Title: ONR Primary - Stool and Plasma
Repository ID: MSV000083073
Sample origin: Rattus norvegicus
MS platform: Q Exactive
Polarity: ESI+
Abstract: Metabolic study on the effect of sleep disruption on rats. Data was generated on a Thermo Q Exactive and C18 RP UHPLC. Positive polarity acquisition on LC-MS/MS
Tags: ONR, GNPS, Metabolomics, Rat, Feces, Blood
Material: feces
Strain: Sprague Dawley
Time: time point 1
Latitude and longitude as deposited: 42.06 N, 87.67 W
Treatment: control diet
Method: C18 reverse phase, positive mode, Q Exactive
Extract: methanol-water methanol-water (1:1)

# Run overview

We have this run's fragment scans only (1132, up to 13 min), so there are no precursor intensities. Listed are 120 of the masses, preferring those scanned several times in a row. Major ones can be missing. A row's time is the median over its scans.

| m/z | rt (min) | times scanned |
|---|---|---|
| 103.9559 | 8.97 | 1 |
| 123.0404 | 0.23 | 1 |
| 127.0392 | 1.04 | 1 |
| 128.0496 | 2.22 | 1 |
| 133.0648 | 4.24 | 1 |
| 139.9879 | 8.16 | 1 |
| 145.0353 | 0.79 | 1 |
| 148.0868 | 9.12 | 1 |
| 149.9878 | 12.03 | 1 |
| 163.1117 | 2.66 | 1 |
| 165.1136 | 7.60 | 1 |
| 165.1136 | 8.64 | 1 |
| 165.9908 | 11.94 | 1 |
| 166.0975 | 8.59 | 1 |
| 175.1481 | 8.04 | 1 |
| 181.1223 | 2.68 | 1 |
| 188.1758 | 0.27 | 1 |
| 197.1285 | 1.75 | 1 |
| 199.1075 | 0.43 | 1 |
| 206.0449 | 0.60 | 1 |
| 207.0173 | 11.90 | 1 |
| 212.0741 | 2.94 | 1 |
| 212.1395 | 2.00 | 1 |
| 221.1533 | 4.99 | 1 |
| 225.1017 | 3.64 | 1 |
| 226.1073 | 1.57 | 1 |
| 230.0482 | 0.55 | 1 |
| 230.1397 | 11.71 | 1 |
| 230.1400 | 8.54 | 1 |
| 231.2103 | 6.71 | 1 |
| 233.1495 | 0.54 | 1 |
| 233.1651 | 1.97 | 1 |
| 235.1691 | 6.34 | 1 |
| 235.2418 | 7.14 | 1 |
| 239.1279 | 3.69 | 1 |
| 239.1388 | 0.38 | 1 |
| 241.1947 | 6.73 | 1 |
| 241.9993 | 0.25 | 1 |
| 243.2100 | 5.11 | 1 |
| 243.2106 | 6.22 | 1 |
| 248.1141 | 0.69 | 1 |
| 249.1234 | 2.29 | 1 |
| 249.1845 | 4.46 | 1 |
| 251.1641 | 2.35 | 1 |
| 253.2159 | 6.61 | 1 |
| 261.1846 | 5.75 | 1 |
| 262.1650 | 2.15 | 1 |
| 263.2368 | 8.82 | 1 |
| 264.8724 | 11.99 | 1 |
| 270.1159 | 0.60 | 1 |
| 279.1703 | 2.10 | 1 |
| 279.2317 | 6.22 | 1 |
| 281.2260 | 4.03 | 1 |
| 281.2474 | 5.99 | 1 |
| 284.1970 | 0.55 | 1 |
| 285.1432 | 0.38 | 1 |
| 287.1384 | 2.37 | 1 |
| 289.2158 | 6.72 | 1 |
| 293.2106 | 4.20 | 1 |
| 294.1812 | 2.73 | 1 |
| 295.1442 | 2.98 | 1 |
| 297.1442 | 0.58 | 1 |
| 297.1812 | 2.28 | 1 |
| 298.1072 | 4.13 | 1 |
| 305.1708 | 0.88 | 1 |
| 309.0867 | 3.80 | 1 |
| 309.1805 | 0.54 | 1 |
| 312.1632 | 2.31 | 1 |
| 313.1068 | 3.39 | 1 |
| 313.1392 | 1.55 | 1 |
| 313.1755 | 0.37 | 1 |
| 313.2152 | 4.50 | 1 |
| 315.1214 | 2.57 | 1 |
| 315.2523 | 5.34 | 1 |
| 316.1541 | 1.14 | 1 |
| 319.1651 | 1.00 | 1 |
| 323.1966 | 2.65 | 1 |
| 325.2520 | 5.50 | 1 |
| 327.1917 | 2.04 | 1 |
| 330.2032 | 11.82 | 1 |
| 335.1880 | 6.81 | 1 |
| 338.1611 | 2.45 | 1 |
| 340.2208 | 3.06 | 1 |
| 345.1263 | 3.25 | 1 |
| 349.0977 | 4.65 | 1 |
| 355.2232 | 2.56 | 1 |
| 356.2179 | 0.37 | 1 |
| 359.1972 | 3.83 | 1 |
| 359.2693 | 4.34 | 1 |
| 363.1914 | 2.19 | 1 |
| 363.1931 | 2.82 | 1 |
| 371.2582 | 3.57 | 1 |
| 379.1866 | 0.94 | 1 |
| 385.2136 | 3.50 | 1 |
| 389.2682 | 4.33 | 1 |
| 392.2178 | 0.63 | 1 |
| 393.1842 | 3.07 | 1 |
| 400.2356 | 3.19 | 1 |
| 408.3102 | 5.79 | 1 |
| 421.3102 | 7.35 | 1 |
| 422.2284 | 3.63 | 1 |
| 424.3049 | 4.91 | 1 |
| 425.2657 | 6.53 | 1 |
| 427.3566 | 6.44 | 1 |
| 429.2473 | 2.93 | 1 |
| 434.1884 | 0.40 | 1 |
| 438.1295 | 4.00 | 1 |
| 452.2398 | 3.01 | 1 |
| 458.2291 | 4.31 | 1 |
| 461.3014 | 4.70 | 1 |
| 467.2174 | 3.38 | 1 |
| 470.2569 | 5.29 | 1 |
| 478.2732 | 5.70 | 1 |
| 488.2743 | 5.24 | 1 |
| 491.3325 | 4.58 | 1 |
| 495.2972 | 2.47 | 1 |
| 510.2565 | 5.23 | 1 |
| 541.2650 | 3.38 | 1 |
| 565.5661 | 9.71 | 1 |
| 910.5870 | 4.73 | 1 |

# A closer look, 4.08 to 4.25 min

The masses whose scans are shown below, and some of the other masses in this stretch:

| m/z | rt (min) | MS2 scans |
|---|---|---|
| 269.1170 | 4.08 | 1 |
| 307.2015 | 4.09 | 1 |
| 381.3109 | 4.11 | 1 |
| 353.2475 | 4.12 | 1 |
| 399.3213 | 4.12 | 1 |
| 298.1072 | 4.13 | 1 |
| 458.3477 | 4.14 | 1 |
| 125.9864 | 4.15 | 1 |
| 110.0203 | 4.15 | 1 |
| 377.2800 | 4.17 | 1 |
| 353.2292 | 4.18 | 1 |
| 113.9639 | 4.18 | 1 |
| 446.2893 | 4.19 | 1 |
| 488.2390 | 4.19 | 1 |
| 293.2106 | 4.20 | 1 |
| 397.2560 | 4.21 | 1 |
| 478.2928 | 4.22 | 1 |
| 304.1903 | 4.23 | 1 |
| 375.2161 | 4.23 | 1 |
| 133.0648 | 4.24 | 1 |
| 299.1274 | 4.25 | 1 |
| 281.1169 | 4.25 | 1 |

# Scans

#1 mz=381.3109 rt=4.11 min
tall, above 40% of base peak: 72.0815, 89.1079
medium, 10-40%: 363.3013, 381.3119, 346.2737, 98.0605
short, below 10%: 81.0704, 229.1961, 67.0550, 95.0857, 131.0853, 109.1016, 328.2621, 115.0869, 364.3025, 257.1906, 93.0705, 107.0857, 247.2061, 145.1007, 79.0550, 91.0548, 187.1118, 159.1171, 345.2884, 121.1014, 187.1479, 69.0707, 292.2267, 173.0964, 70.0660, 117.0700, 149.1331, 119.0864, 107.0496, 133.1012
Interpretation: The ion is C22H41N2O3+.
Peaks: 381.3119 precursor; 363.3013 C22H39N2O2+; 346.2737 C22H36NO2+; 247.2061 C17H27O+; 131.0853 C10H11+; 115.0869 C5H11N2O+; 109.1016 C8H13+; 107.0857 C8H11+; 98.0605 C5H8NO+; 95.0857 C7H11+; 93.0705 C7H9+; 89.1079 C4H13N2+; 81.0704 C6H9+; 72.0815 C4H10N+; 67.0550 C5H7+

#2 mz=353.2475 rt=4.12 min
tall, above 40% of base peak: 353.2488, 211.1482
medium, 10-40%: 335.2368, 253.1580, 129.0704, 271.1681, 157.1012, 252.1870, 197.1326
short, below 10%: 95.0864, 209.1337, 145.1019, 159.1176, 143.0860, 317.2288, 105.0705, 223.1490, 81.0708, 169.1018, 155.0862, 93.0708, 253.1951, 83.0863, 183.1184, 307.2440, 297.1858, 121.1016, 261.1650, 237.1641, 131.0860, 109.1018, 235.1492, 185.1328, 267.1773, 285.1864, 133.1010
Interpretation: The ion is C24H33O2+. Class: Steroids and steroid derivatives.
Peaks: 353.2488 precursor; 335.2368 C24H31O+; 297.1858 C20H25O2+; 285.1864 C19H25O2+; 253.1951 C19H25+; 252.1870 C19H24+•; 237.1641 C18H21+; 235.1492 C18H19+; 223.1490 C17H19+; 211.1482 C16H19+; 209.1337 C16H17+; 197.1326 C15H17+; 185.1328 C14H17+; 169.1018 C13H13+; 159.1176 C12H15+; 157.1012 C12H13+; 155.0862 C12H11+; 145.1019 C11H13+; 143.0860 C11H11+; 133.1010 C10H13+; 131.0860 C10H11+; 129.0704 C10H9+; 121.1016 C9H13+; 109.1018 C8H13+; 105.0705 C8H9+; 95.0864 C7H11+; 93.0708 C7H9+; 83.0863 C6H11+; 81.0708 C6H9+
Chance of each structure for C24H36O4 [M+H-2H2O]+: CC(CCC(=O)O)C1CCC2=C3CCC4CC(O)CCC4(C)C3=CC(O)C21C (in silico), p=0.06; CC(C=CC(=O)O)C1CCC2C3C(=O)CC4CC(O)CCC4(C)C3CCC12C, p=0.04; something else, p=0.90

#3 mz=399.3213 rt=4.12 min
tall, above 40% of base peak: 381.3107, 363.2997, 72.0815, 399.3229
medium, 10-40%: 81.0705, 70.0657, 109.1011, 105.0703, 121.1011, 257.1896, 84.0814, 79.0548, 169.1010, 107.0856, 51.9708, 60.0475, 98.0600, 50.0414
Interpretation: Ion C22H43N2O4+, likely [M+H]+ of C22H42N2O4; structure open.
Peaks: 399.3229 precursor; 381.3107 C22H41N2O3+; 363.2997 C22H39N2O2+; 169.1010 C13H13+; 121.1011 C9H13+; 109.1011 C8H13+; 107.0856 C8H11+; 105.0703 C8H9+; 98.0600 C5H8NO+; 84.0814 C5H10N+; 81.0705 C6H9+; 79.0548 C6H7+; 72.0815 C4H10N+; 70.0657 C4H8N+
Chance of each structure for C22H42N2O4 [M+H]+: CCCCCC(O)C=CC1C(O)CC(O)C1CCCCC(=O)NCCCCN (in silico), p=0.17; something else, p=0.83

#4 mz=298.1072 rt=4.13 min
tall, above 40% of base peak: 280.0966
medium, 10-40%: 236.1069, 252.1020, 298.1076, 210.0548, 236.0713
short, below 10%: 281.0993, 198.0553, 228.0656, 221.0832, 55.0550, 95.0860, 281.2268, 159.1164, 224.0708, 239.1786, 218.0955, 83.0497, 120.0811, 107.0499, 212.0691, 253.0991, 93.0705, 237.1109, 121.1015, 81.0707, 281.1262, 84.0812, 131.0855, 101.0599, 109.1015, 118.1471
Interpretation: Ion C17H16NO4+, likely [M+H]+ of C17H15NO4; structure open.
Peaks: 298.1076 precursor; 280.0966 C17H14NO3+; 252.1020 C16H14NO2+; 236.1069 C16H14NO+; 236.0713 C15H10NO2+; 228.0656 C13H10NO3+; 210.0548 C13H8NO2+; 198.0553 C12H8NO2+; 55.0550 C4H7+
Chance of each structure for C17H15NO4 [M+H]+: O=C(O)CCCCN1C(=O)c2cccc3cccc(c23)C1=O (in silico), p=0.20; something else, p=0.80

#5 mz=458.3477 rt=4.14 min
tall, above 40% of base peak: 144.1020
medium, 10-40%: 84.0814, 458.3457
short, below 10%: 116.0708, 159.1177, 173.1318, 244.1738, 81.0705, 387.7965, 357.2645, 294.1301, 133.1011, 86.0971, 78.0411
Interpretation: Candidate ion formulas, none certain: C25H48NO6+ 0.85. Assuming C25H48NO6+: peaks explained: 144.1020 C7H14NO2+, 84.0814 C5H10N+.

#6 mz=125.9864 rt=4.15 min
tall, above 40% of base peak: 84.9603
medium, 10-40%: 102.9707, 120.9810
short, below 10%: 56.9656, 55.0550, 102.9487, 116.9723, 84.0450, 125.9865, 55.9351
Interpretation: Reads as calcium adduct ion (CaC3H4NO2+).

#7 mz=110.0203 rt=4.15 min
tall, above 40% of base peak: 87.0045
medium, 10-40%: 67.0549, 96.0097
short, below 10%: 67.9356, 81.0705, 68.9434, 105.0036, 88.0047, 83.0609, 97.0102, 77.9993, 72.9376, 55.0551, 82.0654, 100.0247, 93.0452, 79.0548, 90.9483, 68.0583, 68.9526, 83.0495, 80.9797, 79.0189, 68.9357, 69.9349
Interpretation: Unknown.

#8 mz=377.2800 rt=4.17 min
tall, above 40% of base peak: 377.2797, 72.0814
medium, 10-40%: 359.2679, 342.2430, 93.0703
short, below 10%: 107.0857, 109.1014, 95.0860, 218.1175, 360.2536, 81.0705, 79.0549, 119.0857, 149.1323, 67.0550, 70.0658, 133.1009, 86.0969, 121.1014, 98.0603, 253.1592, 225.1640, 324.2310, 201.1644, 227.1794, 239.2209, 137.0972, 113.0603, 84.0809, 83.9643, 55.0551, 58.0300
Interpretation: The ion is C22H37N2O3+.
Peaks: 377.2797 precursor; 360.2536 C22H34NO3+; 342.2430 C22H32NO2+; 227.1794 C17H23+; 218.1175 C13H16NO2+; 201.1644 C15H21+; 149.1323 C11H17+; 137.0972 C9H13O+; 133.1009 C10H13+; 121.1014 C9H13+; 119.0857 C9H11+; 113.0603 C6H9O2+; 109.1014 C8H13+; 107.0857 C8H11+; 98.0603 C5H8NO+; 95.0860 C7H11+; 93.0703 C7H9+; 86.0969 C5H12N+; 84.0809 C5H10N+; 81.0705 C6H9+; 79.0549 C6H7+; 72.0814 C4H10N+; 70.0658 C4H8N+; 67.0550 C5H7+; 55.0551 C4H7+

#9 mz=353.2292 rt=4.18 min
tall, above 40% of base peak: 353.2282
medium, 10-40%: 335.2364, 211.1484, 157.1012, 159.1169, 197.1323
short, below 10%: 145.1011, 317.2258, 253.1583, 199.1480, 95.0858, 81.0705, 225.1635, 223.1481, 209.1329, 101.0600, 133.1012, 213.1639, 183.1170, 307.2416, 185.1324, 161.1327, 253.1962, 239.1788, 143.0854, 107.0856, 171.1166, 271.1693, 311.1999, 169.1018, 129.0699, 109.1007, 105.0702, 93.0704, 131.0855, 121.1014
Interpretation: By mass alone: 171.1166 C13H15+, 169.1018 C13H13+, 161.1327 C12H17+, 159.1169 C12H15+, 157.1012 C12H13+, 145.1011 C11H13+, 143.0854 C11H11+, 133.1012 C10H13+, 131.0855 C10H11+, 129.0699 C10H9+, 121.1014 C9H13+, 109.1007 C8H13+, 107.0856 C8H11+, 105.0702 C8H9+, 101.0600 C5H9O2+, 95.0858 C7H11+, 93.0704 C7H9+, 81.0705 C6H9+.

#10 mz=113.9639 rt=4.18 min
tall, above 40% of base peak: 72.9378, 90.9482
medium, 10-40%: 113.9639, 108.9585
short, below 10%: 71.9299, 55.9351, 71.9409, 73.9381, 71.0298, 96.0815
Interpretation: Reads as iron adduct ion (FeC2H4NO+).

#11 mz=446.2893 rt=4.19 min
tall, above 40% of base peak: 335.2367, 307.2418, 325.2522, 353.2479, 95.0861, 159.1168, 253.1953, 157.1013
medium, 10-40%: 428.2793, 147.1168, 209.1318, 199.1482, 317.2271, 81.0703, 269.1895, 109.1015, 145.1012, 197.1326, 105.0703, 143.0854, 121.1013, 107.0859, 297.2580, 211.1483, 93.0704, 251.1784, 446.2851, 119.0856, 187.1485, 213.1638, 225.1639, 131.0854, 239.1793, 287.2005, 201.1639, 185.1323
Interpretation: The ion is C26H40NO5+. Class: Steroids and steroid derivatives.
Peaks: 428.2793 C26H38NO4+; 353.2479 C24H33O2+; 335.2367 C24H31O+; 325.2522 C23H33O+; 317.2271 C24H29+; 307.2418 C23H31+; 297.2580 C22H33+; 287.2005 C19H27O2+; 269.1895 C19H25O+; 253.1953 C19H25+; 239.1793 C18H23+; 225.1639 C17H21+; 213.1638 C16H21+; 211.1483 C16H19+; 201.1639 C15H21+; 199.1482 C15H19+; 197.1326 C15H17+; 187.1485 C14H19+; 185.1323 C14H17+; 159.1168 C12H15+; 157.1013 C12H13+; 147.1168 C11H15+; 145.1012 C11H13+; 143.0854 C11H11+; 131.0854 C10H11+; 121.1013 C9H13+; 119.0856 C9H11+; 109.1015 C8H13+; 107.0859 C8H11+; 105.0703 C8H9+; 95.0861 C7H11+; 93.0704 C7H9+; 81.0703 C6H9+

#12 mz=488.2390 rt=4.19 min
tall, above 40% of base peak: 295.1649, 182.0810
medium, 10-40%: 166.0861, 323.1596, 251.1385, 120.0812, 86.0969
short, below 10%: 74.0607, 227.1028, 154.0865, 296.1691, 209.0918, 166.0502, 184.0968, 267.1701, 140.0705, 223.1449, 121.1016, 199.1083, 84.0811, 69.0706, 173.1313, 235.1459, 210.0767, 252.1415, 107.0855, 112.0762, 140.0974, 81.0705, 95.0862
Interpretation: Candidate ion formulas, none certain: C25H34N3O7+ 0.37. By mass alone: 154.0865 C8H12NO2+, 120.0812 C8H10N+, 86.0969 C5H12N+, 74.0607 C3H8NO+.

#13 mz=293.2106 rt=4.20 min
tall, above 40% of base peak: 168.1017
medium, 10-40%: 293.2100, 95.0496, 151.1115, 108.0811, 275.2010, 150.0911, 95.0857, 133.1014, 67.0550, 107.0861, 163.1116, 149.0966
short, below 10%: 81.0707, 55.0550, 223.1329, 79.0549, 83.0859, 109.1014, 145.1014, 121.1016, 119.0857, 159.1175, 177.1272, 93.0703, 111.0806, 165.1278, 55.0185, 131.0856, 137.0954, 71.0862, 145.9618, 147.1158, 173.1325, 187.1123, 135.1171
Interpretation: The ion is C18H29O3+.
Peaks: 293.2100 precursor; 275.2010 C18H27O2+; 223.1329 C13H19O3+; 177.1272 C12H17O+; 173.1325 C13H17+; 165.1278 C11H17O+; 163.1116 C11H15O+; 159.1175 C12H15+; 151.1115 C10H15O+; 149.0966 C10H13O+; 145.1014 C11H13+; 137.0954 C9H13O+; 135.1171 C10H15+; 133.1014 C10H13+; 131.0856 C10H11+; 121.1016 C9H13+; 119.0857 C9H11+; 111.0806 C7H11O+; 109.1014 C8H13+; 107.0861 C8H11+; 95.0857 C7H11+; 95.0496 C6H7O+; 93.0703 C7H9+; 83.0859 C6H11+; 81.0707 C6H9+; 79.0549 C6H7+; 71.0862 C5H11+; 67.0550 C5H7+; 55.0550 C4H7+; 55.0185 C3H3O+

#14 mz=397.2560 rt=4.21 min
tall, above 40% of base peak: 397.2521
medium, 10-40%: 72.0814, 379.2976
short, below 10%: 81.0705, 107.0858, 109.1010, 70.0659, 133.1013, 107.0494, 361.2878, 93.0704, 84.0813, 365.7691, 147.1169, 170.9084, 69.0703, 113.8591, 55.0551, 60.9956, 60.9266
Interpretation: By mass alone: 147.1169 C11H15+, 133.1013 C10H13+, 109.1010 C8H13+, 107.0858 C8H11+, 107.0494 C7H7O+, 93.0704 C7H9+, 84.0813 C5H10N+, 81.0705 C6H9+, 72.0814 C4H10N+, 70.0659 C4H8N+, 69.0703 C5H9+.

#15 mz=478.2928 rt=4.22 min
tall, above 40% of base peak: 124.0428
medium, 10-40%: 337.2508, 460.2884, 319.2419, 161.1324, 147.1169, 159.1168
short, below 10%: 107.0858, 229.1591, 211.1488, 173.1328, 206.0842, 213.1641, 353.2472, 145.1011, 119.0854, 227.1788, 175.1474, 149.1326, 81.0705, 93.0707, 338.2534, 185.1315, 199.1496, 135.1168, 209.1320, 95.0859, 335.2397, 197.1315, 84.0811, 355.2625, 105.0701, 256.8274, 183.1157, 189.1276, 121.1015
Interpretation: By mass alone: 173.1328 C13H17+, 161.1324 C12H17+, 159.1168 C12H15+, 149.1326 C11H17+, 147.1169 C11H15+, 145.1011 C11H13+, 135.1168 C10H15+, 119.0854 C9H11+, 107.0858 C8H11+, 95.0859 C7H11+, 93.0707 C7H9+, 81.0705 C6H9+.

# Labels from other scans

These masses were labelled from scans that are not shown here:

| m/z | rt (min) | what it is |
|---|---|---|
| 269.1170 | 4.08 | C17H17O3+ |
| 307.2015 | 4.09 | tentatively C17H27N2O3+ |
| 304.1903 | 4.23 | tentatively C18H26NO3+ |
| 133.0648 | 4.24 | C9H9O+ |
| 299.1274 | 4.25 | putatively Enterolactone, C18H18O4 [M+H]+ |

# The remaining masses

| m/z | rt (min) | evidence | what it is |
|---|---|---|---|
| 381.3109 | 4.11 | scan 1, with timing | probably [M+H-H2O]+ of the molecule that gives 399.3213 (C22H42N2O4) |
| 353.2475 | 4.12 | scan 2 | C24H33O2+ |
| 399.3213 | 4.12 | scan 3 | probably C22H42N2O4 [M+H]+ |
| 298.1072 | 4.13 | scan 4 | probably C17H15NO4 [M+H]+ |
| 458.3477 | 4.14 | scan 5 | unknown |
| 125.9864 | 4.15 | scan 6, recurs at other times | probably a calcium adduct ion (perhaps background, or a peak's tail) |
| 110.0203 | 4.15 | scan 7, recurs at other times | unknown (perhaps background, or a peak's tail) |
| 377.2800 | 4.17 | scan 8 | C22H37N2O3+ |
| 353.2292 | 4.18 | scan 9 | unknown |
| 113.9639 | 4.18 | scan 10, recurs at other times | probably an iron adduct ion (perhaps background, or a peak's tail) |
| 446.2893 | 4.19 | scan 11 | C26H40NO5+ |
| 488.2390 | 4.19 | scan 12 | unknown |
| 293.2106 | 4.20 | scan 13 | C18H29O3+ |
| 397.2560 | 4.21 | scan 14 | unknown |
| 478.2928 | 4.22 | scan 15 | unknown |
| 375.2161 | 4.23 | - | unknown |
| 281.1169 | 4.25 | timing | probably [M+H-H2O]+ of the molecule that gives 299.1274 (putatively Enterolactone) |

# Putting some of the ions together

- At 4.12 min, 2 masses probably come from one molecule, C22H42N2O4: 399.3213 [M+H]+ and 381.3109 [M+H-H2O]+.
- At 4.25 min, 2 masses probably come from one molecule, putatively Enterolactone (C18H18O4): 299.1274 [M+H]+ and 281.1169 [M+H-H2O]+.